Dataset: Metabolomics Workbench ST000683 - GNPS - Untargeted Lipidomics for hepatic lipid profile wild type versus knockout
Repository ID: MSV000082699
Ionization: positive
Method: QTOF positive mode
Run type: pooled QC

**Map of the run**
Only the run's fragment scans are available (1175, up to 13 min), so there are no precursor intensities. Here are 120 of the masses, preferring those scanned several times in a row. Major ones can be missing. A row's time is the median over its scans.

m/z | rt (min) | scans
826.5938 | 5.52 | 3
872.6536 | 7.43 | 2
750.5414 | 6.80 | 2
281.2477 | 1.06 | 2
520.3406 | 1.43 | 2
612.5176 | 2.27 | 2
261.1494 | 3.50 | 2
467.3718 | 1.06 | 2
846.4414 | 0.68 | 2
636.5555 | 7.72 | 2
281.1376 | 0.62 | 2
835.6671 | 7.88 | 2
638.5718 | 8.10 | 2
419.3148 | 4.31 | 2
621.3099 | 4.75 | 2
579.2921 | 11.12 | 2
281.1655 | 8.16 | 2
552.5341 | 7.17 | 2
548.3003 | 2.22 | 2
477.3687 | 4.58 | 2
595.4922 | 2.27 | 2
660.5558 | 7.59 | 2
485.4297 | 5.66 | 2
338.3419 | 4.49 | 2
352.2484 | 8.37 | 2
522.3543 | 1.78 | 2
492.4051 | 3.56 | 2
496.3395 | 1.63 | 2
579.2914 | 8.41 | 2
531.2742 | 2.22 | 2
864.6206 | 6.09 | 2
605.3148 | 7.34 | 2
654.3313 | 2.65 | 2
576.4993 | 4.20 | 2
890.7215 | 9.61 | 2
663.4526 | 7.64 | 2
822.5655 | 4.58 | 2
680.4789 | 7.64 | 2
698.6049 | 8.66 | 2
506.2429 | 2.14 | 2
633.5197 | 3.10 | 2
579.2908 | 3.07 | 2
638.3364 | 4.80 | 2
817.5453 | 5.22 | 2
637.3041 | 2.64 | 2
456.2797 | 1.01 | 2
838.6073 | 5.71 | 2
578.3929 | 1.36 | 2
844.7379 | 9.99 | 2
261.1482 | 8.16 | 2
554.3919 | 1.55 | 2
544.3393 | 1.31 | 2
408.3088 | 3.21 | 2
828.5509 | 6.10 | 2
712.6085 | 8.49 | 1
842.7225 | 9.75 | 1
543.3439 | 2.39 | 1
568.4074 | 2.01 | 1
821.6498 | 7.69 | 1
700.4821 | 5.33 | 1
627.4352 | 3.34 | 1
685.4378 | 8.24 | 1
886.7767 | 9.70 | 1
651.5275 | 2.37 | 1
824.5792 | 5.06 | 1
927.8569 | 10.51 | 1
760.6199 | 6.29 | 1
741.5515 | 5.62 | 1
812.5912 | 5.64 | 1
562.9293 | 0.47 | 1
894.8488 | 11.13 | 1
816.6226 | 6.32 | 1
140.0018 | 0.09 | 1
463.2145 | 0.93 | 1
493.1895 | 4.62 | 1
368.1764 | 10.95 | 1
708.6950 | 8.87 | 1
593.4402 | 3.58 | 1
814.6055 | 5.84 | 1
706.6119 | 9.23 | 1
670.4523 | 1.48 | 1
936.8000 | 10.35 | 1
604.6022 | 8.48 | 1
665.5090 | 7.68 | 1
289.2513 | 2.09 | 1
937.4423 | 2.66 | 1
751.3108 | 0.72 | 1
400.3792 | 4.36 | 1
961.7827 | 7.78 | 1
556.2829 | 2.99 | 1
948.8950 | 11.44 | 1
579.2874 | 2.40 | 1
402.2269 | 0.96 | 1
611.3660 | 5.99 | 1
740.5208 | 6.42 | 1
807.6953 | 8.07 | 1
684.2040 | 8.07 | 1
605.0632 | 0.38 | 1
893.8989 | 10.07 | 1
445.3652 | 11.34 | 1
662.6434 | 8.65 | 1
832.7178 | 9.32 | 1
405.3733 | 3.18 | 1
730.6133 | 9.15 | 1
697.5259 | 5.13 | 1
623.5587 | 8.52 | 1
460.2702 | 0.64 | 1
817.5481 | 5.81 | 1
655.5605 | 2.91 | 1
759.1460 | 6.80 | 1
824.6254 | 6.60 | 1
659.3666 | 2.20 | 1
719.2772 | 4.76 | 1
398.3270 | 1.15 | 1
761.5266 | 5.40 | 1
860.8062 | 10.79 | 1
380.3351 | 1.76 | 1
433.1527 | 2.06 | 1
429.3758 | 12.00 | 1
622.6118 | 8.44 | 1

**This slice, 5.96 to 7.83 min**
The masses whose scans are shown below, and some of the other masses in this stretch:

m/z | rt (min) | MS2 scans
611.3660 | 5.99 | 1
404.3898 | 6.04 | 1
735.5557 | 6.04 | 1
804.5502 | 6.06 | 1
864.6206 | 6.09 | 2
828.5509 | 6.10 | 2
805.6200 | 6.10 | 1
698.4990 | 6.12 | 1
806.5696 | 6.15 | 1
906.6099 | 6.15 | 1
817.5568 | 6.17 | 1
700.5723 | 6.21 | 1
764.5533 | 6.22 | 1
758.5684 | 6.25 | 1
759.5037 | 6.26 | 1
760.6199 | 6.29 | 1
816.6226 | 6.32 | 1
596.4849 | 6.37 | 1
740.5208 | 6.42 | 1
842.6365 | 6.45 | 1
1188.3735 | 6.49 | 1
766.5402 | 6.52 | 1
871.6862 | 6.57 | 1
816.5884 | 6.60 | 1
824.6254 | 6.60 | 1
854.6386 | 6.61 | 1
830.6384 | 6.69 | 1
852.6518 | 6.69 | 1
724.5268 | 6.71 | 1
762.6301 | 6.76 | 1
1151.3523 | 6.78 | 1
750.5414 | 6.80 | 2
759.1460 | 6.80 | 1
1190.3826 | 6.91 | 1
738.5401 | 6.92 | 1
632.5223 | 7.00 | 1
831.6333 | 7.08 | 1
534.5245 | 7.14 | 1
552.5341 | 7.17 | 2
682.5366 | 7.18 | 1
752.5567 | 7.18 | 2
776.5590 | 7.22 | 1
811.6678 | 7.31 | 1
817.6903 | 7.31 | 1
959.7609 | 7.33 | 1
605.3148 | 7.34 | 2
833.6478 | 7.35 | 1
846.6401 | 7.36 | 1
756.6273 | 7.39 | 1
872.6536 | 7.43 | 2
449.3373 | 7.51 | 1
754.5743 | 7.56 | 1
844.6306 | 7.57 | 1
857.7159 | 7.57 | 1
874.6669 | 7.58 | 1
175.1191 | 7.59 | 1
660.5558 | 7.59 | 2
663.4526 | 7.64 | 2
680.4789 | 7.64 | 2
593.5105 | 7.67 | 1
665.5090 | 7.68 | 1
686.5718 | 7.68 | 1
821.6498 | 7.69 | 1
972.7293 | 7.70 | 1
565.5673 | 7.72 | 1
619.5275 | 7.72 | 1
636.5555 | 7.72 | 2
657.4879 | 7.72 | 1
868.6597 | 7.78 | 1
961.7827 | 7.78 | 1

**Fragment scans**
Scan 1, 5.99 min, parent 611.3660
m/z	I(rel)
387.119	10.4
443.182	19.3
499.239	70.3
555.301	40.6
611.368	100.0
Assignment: Tentative composition C40H52O3P+. Likely class: Benzene and substituted derivatives.
Peaks:
m/z 499.239 C32H36O3P+
m/z 555.301 C36H44O3P+ (C4H8 lost)
m/z 611.368 C40H52O3P+ precursor
Ranked candidates for C40H51O3P [M+H]+:
0.10 CC(C)(C)c1ccc(OP(Oc2ccc(-c3ccccc3)cc2)Oc2ccc(C(C)(C)C)cc2C(C)(C)C)c(C(C)(C)C)c1 (in silico)
0.90 none of these

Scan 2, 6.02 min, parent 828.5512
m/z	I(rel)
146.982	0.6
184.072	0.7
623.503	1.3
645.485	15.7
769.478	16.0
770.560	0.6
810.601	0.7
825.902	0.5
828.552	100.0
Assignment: Likely formula C46H80NO8P ([M+Na]+, ion C46H80NNaO8P+). Likely class: Glycerophospholipids.
Peaks:
m/z 769.478 C43H71NaO8P+ (C3H9N lost)
m/z 828.552 C46H80NNaO8P+ precursor

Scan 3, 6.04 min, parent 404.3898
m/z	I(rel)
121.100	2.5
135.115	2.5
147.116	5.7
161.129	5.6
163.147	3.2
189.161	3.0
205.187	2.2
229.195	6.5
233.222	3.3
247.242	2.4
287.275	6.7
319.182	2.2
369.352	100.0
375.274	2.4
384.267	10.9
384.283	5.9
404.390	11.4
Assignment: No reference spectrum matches. Candidate ion formulas, none certain: C27H50NO+ 0.58. If right, neutral C27H49NO, [M+H]+. Assuming C27H50NO+: assigned ions: 369.352 C27H45+, 147.116 C11H15+. Losses from the precursor: H2O + NH3 to 369.352.

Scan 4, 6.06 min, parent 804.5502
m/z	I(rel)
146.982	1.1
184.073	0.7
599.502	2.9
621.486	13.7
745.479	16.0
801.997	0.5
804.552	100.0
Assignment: Likely formula C44H80NO8P ([M+Na]+, ion C44H80NNaO8P+). Likely class: Glycerophospholipids.
Peaks:
m/z 146.982 C2H5NaO4P+
m/z 745.479 C41H71NaO8P+ (C3H9N lost)
m/z 804.552 C44H80NNaO8P+ precursor

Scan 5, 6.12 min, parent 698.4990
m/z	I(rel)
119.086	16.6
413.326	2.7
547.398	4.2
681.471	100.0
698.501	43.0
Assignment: Tentative composition C42H68NO7+.
Peaks:
m/z 119.086 C9H11+
m/z 547.398 C33H55O6+
m/z 681.471 C42H65O7+ (NH3 lost)
m/z 698.501 C42H68NO7+ precursor
Ranked candidates for C42H64O7 [M+NH4]+:
0.14 CCCCCCCCCCCCCCCCCC(=O)OCC(O)C1OC(c2ccc(C)c(C)c2)OC2COC(c3ccc(C)c(C)c3)OC21
0.86 none of these

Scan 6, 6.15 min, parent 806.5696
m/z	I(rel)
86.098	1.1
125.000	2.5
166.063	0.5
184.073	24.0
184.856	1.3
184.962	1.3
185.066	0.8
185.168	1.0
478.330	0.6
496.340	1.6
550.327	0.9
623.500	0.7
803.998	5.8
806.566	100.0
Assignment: Comes out with scan 2, and the two masses fit one molecule, C46H80NO8P, as [M+Na]+ there and [M+H]+ here. PC 38:6, C46H80NO8P, [M+H]+; phosphatidylcholine by its class-specific fragments.
Peaks:
m/z 125.000 C2H6O4P+
m/z 184.073 C5H15NO4P+
m/z 806.566 C46H81NO8P+ precursor

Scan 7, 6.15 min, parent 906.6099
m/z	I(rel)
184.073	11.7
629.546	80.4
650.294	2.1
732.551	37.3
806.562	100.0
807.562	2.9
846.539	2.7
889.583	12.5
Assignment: Ion formula C47H89NO13P+; adduct and structure open. Likely class: Glycerophospholipids.
Peaks:
m/z 184.073 C5H15NO4P+
m/z 732.551 C40H79NO8P+
m/z 889.583 C47H86O13P+ (NH3 lost)

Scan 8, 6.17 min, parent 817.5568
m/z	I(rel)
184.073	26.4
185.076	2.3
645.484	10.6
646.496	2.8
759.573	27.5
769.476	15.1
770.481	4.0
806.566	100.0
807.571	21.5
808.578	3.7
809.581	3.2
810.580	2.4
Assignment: Tentative composition C45H80NNaO8P+. What was isolated is the M+1 isotope of that ion.

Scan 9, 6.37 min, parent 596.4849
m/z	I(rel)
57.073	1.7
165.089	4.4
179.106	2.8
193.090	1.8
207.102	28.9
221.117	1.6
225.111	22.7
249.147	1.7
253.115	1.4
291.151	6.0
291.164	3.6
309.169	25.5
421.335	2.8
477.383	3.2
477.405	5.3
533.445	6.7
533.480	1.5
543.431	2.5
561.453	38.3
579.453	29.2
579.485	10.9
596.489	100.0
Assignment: Tentative composition C35H66NO6+.
Peaks:
m/z 179.106 C11H15O2+
m/z 207.102 C12H15O3+
m/z 221.117 C13H17O3+
m/z 225.111 C12H17O4+
m/z 249.147 C15H21O3+
m/z 309.169 C17H25O5+
m/z 533.445 C33H59NO4+•
m/z 561.453 C35H61O5+ (H2O + NH3 lost)
m/z 579.485 C35H65NO5+•
m/z 596.489 C35H66NO6+ precursor

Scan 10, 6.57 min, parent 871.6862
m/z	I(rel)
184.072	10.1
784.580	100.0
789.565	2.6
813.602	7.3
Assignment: Tentative composition C49H96N2O8P+.
Peaks:
m/z 184.072 C5H15NO4P+
m/z 784.580 C44H83NO8P+ (C5H13N lost)

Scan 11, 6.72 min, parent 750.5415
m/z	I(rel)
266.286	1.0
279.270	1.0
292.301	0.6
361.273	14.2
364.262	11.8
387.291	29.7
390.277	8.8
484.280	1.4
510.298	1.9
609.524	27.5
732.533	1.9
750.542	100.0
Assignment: Likely formula C43H76NO7P ([M+H]+, ion C43H77NO7P+). Likely class: Glycerophospholipids.
Peaks:
m/z 361.273 C23H37O3+
m/z 387.291 C25H39O3+
m/z 484.280 C25H43NO6P+
m/z 510.298 C27H45NO6P+
m/z 609.524 C41H69O3+
m/z 732.533 C43H75NO6P+ (H2O lost)
m/z 750.542 C43H77NO7P+ precursor

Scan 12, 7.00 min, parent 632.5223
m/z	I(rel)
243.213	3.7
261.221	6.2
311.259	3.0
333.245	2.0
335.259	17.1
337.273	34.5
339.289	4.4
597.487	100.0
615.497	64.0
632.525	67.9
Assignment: Likely formula C39H66O5 ([M+NH4]+, ion C39H70NO5+). Likely class: Glycerolipids.
Peaks:
m/z 261.221 C18H29O+
m/z 335.259 C21H35O3+
m/z 337.273 C21H37O3+
m/z 339.289 C21H39O3+
m/z 597.487 C39H65O4+ (H2O + NH3 lost)
m/z 615.497 C39H67O5+ (NH3 lost)
m/z 632.525 C39H70NO5+ precursor

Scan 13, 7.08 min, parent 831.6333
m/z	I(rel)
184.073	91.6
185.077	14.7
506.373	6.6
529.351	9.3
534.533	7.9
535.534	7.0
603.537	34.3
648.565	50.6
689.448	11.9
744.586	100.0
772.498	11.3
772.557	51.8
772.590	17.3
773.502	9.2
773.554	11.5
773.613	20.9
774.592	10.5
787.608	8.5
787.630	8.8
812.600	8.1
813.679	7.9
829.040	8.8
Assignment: Tentative composition C47H89N2NaO6P+.
Peaks:
m/z 772.557 C44H80NNaO6P+ (C3H9N lost)
m/z 773.554 C43H79N2NaO6P+ (C4H10 lost)
m/z 773.613 C47H84NO5P+•
m/z 774.592 C45H84NaO6P+•

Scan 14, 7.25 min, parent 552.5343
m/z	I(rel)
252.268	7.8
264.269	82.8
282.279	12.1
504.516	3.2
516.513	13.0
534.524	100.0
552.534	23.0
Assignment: ceramide; Cer 18:1;O2/17:0; C35H69NO3; [M+H]+.
Peaks:
m/z 252.268 C17H34N+
m/z 264.269 C18H34N+
m/z 282.279 C18H36NO+
m/z 516.513 C35H66NO+ (2 H2O lost)
m/z 534.524 C35H68NO2+ (H2O lost)
m/z 552.534 C35H70NO3+ precursor

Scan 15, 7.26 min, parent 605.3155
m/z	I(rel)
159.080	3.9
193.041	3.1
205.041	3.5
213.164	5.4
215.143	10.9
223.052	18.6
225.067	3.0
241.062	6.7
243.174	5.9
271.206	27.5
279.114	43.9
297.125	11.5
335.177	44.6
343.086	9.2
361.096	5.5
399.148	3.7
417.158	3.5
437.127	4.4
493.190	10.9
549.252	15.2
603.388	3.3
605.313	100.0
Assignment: C33H50O6P2, [M+H]+: Bis (2,4-di-tert-butylphenyl) pentaerythritol diphosphite or an isomer (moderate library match). CC(C)(C)c1ccc(OP2OCC3(CO2)COP(Oc2ccc(C(C)(C)C)cc2C(C)(C)C)OC3)c(C(C)(C)C)c1.
Peaks:
m/z 159.080 C11H11O+
m/z 213.164 C16H21+
m/z 215.143 C15H19O+
m/z 223.052 C11H12O3P+
m/z 243.174 C17H23O+
m/z 271.206 C19H27O+
m/z 279.114 C15H20O3P+
m/z 335.177 C19H28O3P+
m/z 605.313 C33H51O6P2+ precursor

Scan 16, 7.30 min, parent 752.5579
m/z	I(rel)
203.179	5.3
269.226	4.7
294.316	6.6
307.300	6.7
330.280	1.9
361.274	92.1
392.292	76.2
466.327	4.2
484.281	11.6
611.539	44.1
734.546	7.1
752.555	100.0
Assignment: Lipid PE O-38:5 (C43H78NO7P, [M+H]+); chains and positions are not fixed.
Peaks:
m/z 203.179 C15H23+
m/z 269.226 C20H29+
m/z 294.316 C20H40N+
m/z 307.300 C21H39O+
m/z 361.274 C23H37O3+
m/z 466.327 C23H49NO6P+
m/z 484.281 C25H43NO6P+
m/z 611.539 C41H71O3+
m/z 734.546 C43H77NO6P+ (H2O lost)
m/z 752.555 C43H79NO7P+ precursor

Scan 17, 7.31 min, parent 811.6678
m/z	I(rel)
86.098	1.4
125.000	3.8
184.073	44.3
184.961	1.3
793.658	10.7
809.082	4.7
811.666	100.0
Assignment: sphingomyelin; SM 42:3;O2; C47H91N2O6P; [M+H]+.
Peaks:
m/z 125.000 C2H6O4P+
m/z 184.073 C5H15NO4P+
m/z 793.658 C47H90N2O5P+ (H2O lost)
m/z 811.666 C47H92N2O6P+ precursor

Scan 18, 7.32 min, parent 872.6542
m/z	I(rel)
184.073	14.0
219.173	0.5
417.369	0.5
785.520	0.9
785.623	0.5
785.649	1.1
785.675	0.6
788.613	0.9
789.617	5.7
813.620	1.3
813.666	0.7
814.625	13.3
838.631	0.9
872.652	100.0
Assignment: ether phosphatidylcholine; PC O-44:8; C52H90NO7P; [M+H]+.
Peaks:
m/z 184.073 C5H15NO4P+
m/z 788.613 C51H83NO3P+
m/z 789.617 C48H86O6P+ (C4H5NO lost)
m/z 813.620 C50H86O6P+ (C2H5NO lost)
m/z 814.625 C50H87O6P+•
m/z 872.652 C52H91NO7P+ precursor

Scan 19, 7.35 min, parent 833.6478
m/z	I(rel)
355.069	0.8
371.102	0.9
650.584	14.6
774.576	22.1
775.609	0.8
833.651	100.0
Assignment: Comes out with scan 17, and the two masses fit one molecule, C47H91N2O6P, as [M+H]+ there and [M+Na]+ here. Likely the lipid SM 42:3;O2 (C47H91N2O6P, [M+Na]+).
Peaks:
m/z 774.576 C44H82NNaO6P+ (C3H9N lost)
m/z 833.651 C47H91N2NaO6P+ precursor

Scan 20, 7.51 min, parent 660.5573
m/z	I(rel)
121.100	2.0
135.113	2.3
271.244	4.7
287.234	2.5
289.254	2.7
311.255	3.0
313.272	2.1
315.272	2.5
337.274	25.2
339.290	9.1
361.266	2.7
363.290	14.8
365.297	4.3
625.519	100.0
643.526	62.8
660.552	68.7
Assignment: diacylglycerol; DG 38:5; C41H70O5; [M+NH4]+. Only the total of carbons and double bonds is known.
Peaks:
m/z 337.274 C21H37O3+
m/z 339.290 C21H39O3+
m/z 363.290 C23H39O3+
m/z 625.519 C41H69O4+ (H2O + NH3 lost)
m/z 643.526 C41H71O5+ (NH3 lost)
m/z 660.552 C41H74NO5+ precursor

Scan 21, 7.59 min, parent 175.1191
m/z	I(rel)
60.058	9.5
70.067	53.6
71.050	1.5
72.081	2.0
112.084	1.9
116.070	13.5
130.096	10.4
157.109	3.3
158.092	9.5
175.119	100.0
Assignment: Neutral formula C6H14N4O2 ([M+H]+); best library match Arginine, SMILES N=C(N)NCCCC(N)C(=O)O.
Peaks:
m/z 72.081 C4H10N+
m/z 116.070 C5H10NO2+ from *CCCC(N)C(=O)O
m/z 157.109 C6H13N4O+ (H2O lost)
m/z 158.092 C6H12N3O2+ (NH3 lost)
m/z 175.119 C6H15N4O2+ precursor

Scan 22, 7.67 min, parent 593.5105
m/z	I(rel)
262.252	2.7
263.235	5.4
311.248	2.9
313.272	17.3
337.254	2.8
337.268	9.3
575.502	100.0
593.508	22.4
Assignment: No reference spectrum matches. Candidate ion formulas, none certain: C32H69N2O7+ 0.37. Losses from the precursor: H2O to 575.502.

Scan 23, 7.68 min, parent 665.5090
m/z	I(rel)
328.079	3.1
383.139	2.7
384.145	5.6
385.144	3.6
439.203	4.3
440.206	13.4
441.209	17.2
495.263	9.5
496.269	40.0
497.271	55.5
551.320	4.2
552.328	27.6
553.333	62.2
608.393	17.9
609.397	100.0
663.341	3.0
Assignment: Ion formula C41H70NaO5+; adduct and structure open. This ion alone may not settle the call.

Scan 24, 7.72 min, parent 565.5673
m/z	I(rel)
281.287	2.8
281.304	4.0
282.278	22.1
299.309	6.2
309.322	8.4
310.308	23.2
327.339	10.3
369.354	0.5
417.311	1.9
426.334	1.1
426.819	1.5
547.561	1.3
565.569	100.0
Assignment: Tentative composition C36H73N2O2+. The call may need more than this one scan.
Peaks:
m/z 282.278 C18H36NO+
m/z 310.308 C20H40NO+
m/z 327.339 C20H43N2O+
m/z 565.569 C36H73N2O2+ precursor
Ranked candidates for C36H72N2O2 [M+H]+:
0.10 N-[2-(hexadecanoylamino)ethyl]octadecanamide, CCCCCCCCCCCCCCCCCC(=O)NCCNC(=O)CCCCCCCCCCCCCCC
0.04 CCCCCCCCCCCCCCCC(=O)NCCN(CC)C(=O)CCCCCCCCCCCCCCC (in silico)
0.86 none of these

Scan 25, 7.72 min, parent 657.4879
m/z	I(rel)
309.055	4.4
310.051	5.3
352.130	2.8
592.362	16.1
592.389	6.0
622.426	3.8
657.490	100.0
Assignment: Tentative composition C39H70KO5+. This ion alone may not settle the call.

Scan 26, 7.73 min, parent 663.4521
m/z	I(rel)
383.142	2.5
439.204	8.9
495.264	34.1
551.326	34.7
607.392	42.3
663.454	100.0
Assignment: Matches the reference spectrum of Tris(2,4-di-tert-butylphenyl)phosphate. Formula C42H63O4P, ion [M+H]+, structure CC(C)(C)c1ccc(OP(=O)(Oc2ccc(C(C)(C)C)cc2C(C)(C)C)Oc2ccc(C(C)(C)C)cc2C(C)(C)C)c(C(C)(C)C)c1.
Peaks:
m/z 383.142 C22H24O4P+
m/z 439.204 C26H32O4P+
m/z 495.264 C30H40O4P+
m/z 551.326 C34H48O4P+
m/z 607.392 C38H56O4P+ (C4H8 lost)
m/z 663.454 C42H64O4P+ precursor

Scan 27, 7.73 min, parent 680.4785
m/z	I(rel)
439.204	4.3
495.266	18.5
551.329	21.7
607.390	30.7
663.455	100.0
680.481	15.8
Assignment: Elutes with scan 26, and the two masses fit one molecule, C42H63O4P, as [M+H]+ there and [M+NH4]+ here. [M+NH4]+ of C42H63O4P; best candidate, uncertain: Tris(2,4-di-tert-butylphenyl)phosphate, CC(C)(C)c1ccc(OP(=O)(Oc2ccc(C(C)(C)C)cc2C(C)(C)C)Oc2ccc(C(C)(C)C)cc2C(C)(C)C)c(C(C)(C)C)c1. Likely class: Organic phosphoric acids and derivatives.
Peaks:
m/z 439.204 C26H32O4P+
m/z 495.266 C30H40O4P+
m/z 551.329 C34H48O4P+
m/z 607.390 C38H56O4P+ (C4H11N lost)
m/z 663.455 C42H64O4P+ (NH3 lost)
m/z 680.481 C42H67NO4P+ precursor
Ranked candidates for C42H63O4P [M+NH4]+:
0.55 Tris(2,4-di-tert-butylphenyl)phosphate, CC(C)(C)c1ccc(OP(=O)(Oc2ccc(C(C)(C)C)cc2C(C)(C)C)Oc2ccc(C(C)(C)C)cc2C(C)(C)C)c(C(C)(C)C)c1
0.04 tris(3,5-ditert-butylphenyl) phosphate, CC(C)(C)c1cc(OP(=O)(Oc2cc(C(C)(C)C)cc(C(C)(C)C)c2)Oc2cc(C(C)(C)C)cc(C(C)(C)C)c2)cc(C(C)(C)C)c1
0.41 none of these

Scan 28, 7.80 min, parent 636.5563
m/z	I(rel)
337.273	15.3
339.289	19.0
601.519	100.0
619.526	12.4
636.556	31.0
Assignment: Likely formula C39H70O5 ([M+NH4]+, ion C39H74NO5+). Likely class: Glycerolipids.
Peaks:
m/z 337.273 C21H37O3+
m/z 339.289 C21H39O3+
m/z 601.519 C39H69O4+ (H2O + NH3 lost)
m/z 619.526 C39H71O5+ (NH3 lost)
m/z 636.556 C39H74NO5+ precursor

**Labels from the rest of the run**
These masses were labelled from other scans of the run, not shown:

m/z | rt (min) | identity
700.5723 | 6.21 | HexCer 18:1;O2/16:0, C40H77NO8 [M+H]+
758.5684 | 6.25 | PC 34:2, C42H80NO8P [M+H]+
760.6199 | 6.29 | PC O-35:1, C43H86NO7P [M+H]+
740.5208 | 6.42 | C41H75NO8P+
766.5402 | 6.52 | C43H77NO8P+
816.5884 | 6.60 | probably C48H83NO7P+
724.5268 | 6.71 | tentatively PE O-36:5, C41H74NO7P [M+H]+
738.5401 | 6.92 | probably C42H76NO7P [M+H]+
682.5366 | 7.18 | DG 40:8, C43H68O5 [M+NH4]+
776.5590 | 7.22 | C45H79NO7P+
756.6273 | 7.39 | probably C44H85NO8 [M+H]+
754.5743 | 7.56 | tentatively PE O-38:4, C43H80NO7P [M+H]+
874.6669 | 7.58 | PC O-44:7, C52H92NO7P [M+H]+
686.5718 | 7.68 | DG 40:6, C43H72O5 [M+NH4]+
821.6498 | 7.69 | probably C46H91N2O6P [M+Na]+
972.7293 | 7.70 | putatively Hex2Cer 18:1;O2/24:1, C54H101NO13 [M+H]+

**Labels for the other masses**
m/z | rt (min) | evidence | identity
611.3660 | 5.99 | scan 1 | tentatively C40H52O3P+
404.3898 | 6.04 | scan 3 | unknown
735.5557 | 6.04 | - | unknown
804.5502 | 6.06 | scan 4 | probably C44H80NO8P [M+Na]+
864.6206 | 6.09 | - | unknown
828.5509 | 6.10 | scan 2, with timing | probably [M+Na]+ of the molecule that gives 806.5696 (PC 38:6)
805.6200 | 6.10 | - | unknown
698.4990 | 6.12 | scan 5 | tentatively C42H68NO7+
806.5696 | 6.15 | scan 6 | PC 38:6, C46H80NO8P [M+H]+
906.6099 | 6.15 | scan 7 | C47H89NO13P+
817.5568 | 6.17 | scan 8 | perhaps an isotope peak of C45H80NNaO8P+
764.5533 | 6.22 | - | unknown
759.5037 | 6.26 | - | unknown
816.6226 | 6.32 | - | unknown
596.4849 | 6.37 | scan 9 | tentatively C35H66NO6+
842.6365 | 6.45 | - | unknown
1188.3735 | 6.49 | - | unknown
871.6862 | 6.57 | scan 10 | tentatively C49H96N2O8P+
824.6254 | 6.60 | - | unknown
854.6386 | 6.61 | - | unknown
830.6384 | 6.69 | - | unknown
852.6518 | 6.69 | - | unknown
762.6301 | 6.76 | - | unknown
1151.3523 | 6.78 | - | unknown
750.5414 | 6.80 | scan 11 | probably C43H76NO7P [M+H]+
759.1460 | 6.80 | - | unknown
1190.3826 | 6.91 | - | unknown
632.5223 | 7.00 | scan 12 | probably C39H66O5 [M+NH4]+
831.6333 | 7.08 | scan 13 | tentatively C47H89N2NaO6P+
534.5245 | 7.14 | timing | probably [M+H-H2O]+ of the molecule that gives 552.5341 (Cer 18:1;O2/17:0)
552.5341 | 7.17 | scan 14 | Cer 18:1;O2/17:0, C35H69NO3 [M+H]+
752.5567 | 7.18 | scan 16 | PE O-38:5, C43H78NO7P [M+H]+
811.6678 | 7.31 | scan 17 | SM 42:3;O2, C47H91N2O6P [M+H]+
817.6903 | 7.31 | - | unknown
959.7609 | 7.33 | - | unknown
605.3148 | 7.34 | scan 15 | tentatively Bis (2,4-di-tert-butylphenyl) pentaerythritol diphosphite or an isomer, C33H50O6P2 [M+H]+, usually a lab contaminant
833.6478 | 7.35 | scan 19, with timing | probably [M+Na]+ of the molecule that gives 811.6678 (SM 42:3;O2)
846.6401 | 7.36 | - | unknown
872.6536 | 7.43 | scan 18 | PC O-44:8, C52H90NO7P [M+H]+
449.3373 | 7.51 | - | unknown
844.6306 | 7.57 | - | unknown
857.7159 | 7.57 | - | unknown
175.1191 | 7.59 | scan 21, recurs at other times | putatively Arginine, C6H14N4O2 [M+H]+ (perhaps background, or a peak's tail)
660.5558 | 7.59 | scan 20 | DG 38:5, C41H70O5 [M+NH4]+
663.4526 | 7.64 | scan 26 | putatively Tris(2,4-di-tert-butylphenyl)phosphate, C42H63O4P [M+H]+, usually a lab contaminant
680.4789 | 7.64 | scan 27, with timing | probably [M+NH4]+ of the molecule that gives 663.4526 (putatively Tris(2,4-di-tert-butylphenyl)phosphate), usually a lab contaminant
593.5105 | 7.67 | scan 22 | unknown
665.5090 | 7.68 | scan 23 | probably C41H70NaO5+
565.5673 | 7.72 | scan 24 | tentatively C36H73N2O2+
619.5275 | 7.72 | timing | probably [M+H]+ of the molecule that gives 636.5555 (C39H70O5)
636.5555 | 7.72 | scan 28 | probably C39H70O5 [M+NH4]+
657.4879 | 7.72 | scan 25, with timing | probably [M+K]+ of the molecule that gives 636.5555 (C39H70O5)
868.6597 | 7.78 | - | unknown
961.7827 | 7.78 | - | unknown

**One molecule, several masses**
- At 6.15 min, 2 masses probably come from one molecule, PC 38:6 (C46H80NO8P): 806.5696 [M+H]+ and 828.5509 [M+Na]+.
- At 7.17 min, 2 masses probably come from one molecule, Cer 18:1;O2/17:0 (C35H69NO3): 552.5341 [M+H]+ and 534.5245 [M+H-H2O]+.
- At 7.31 min, 2 masses probably come from one molecule, SM 42:3;O2 (C47H91N2O6P): 811.6678 [M+H]+ and 833.6478 [M+Na]+.
- At 7.64 min, 2 masses probably come from one molecule, putatively Tris(2,4-di-tert-butylphenyl)phosphate (C42H63O4P), usually a lab contaminant: 663.4526 [M+H]+ and 680.4789 [M+NH4]+.
- At 7.72 min, 3 masses probably come from one molecule, C39H70O5: 636.5555 [M+NH4]+, 619.5275 [M+H]+ and 657.4879 [M+K]+.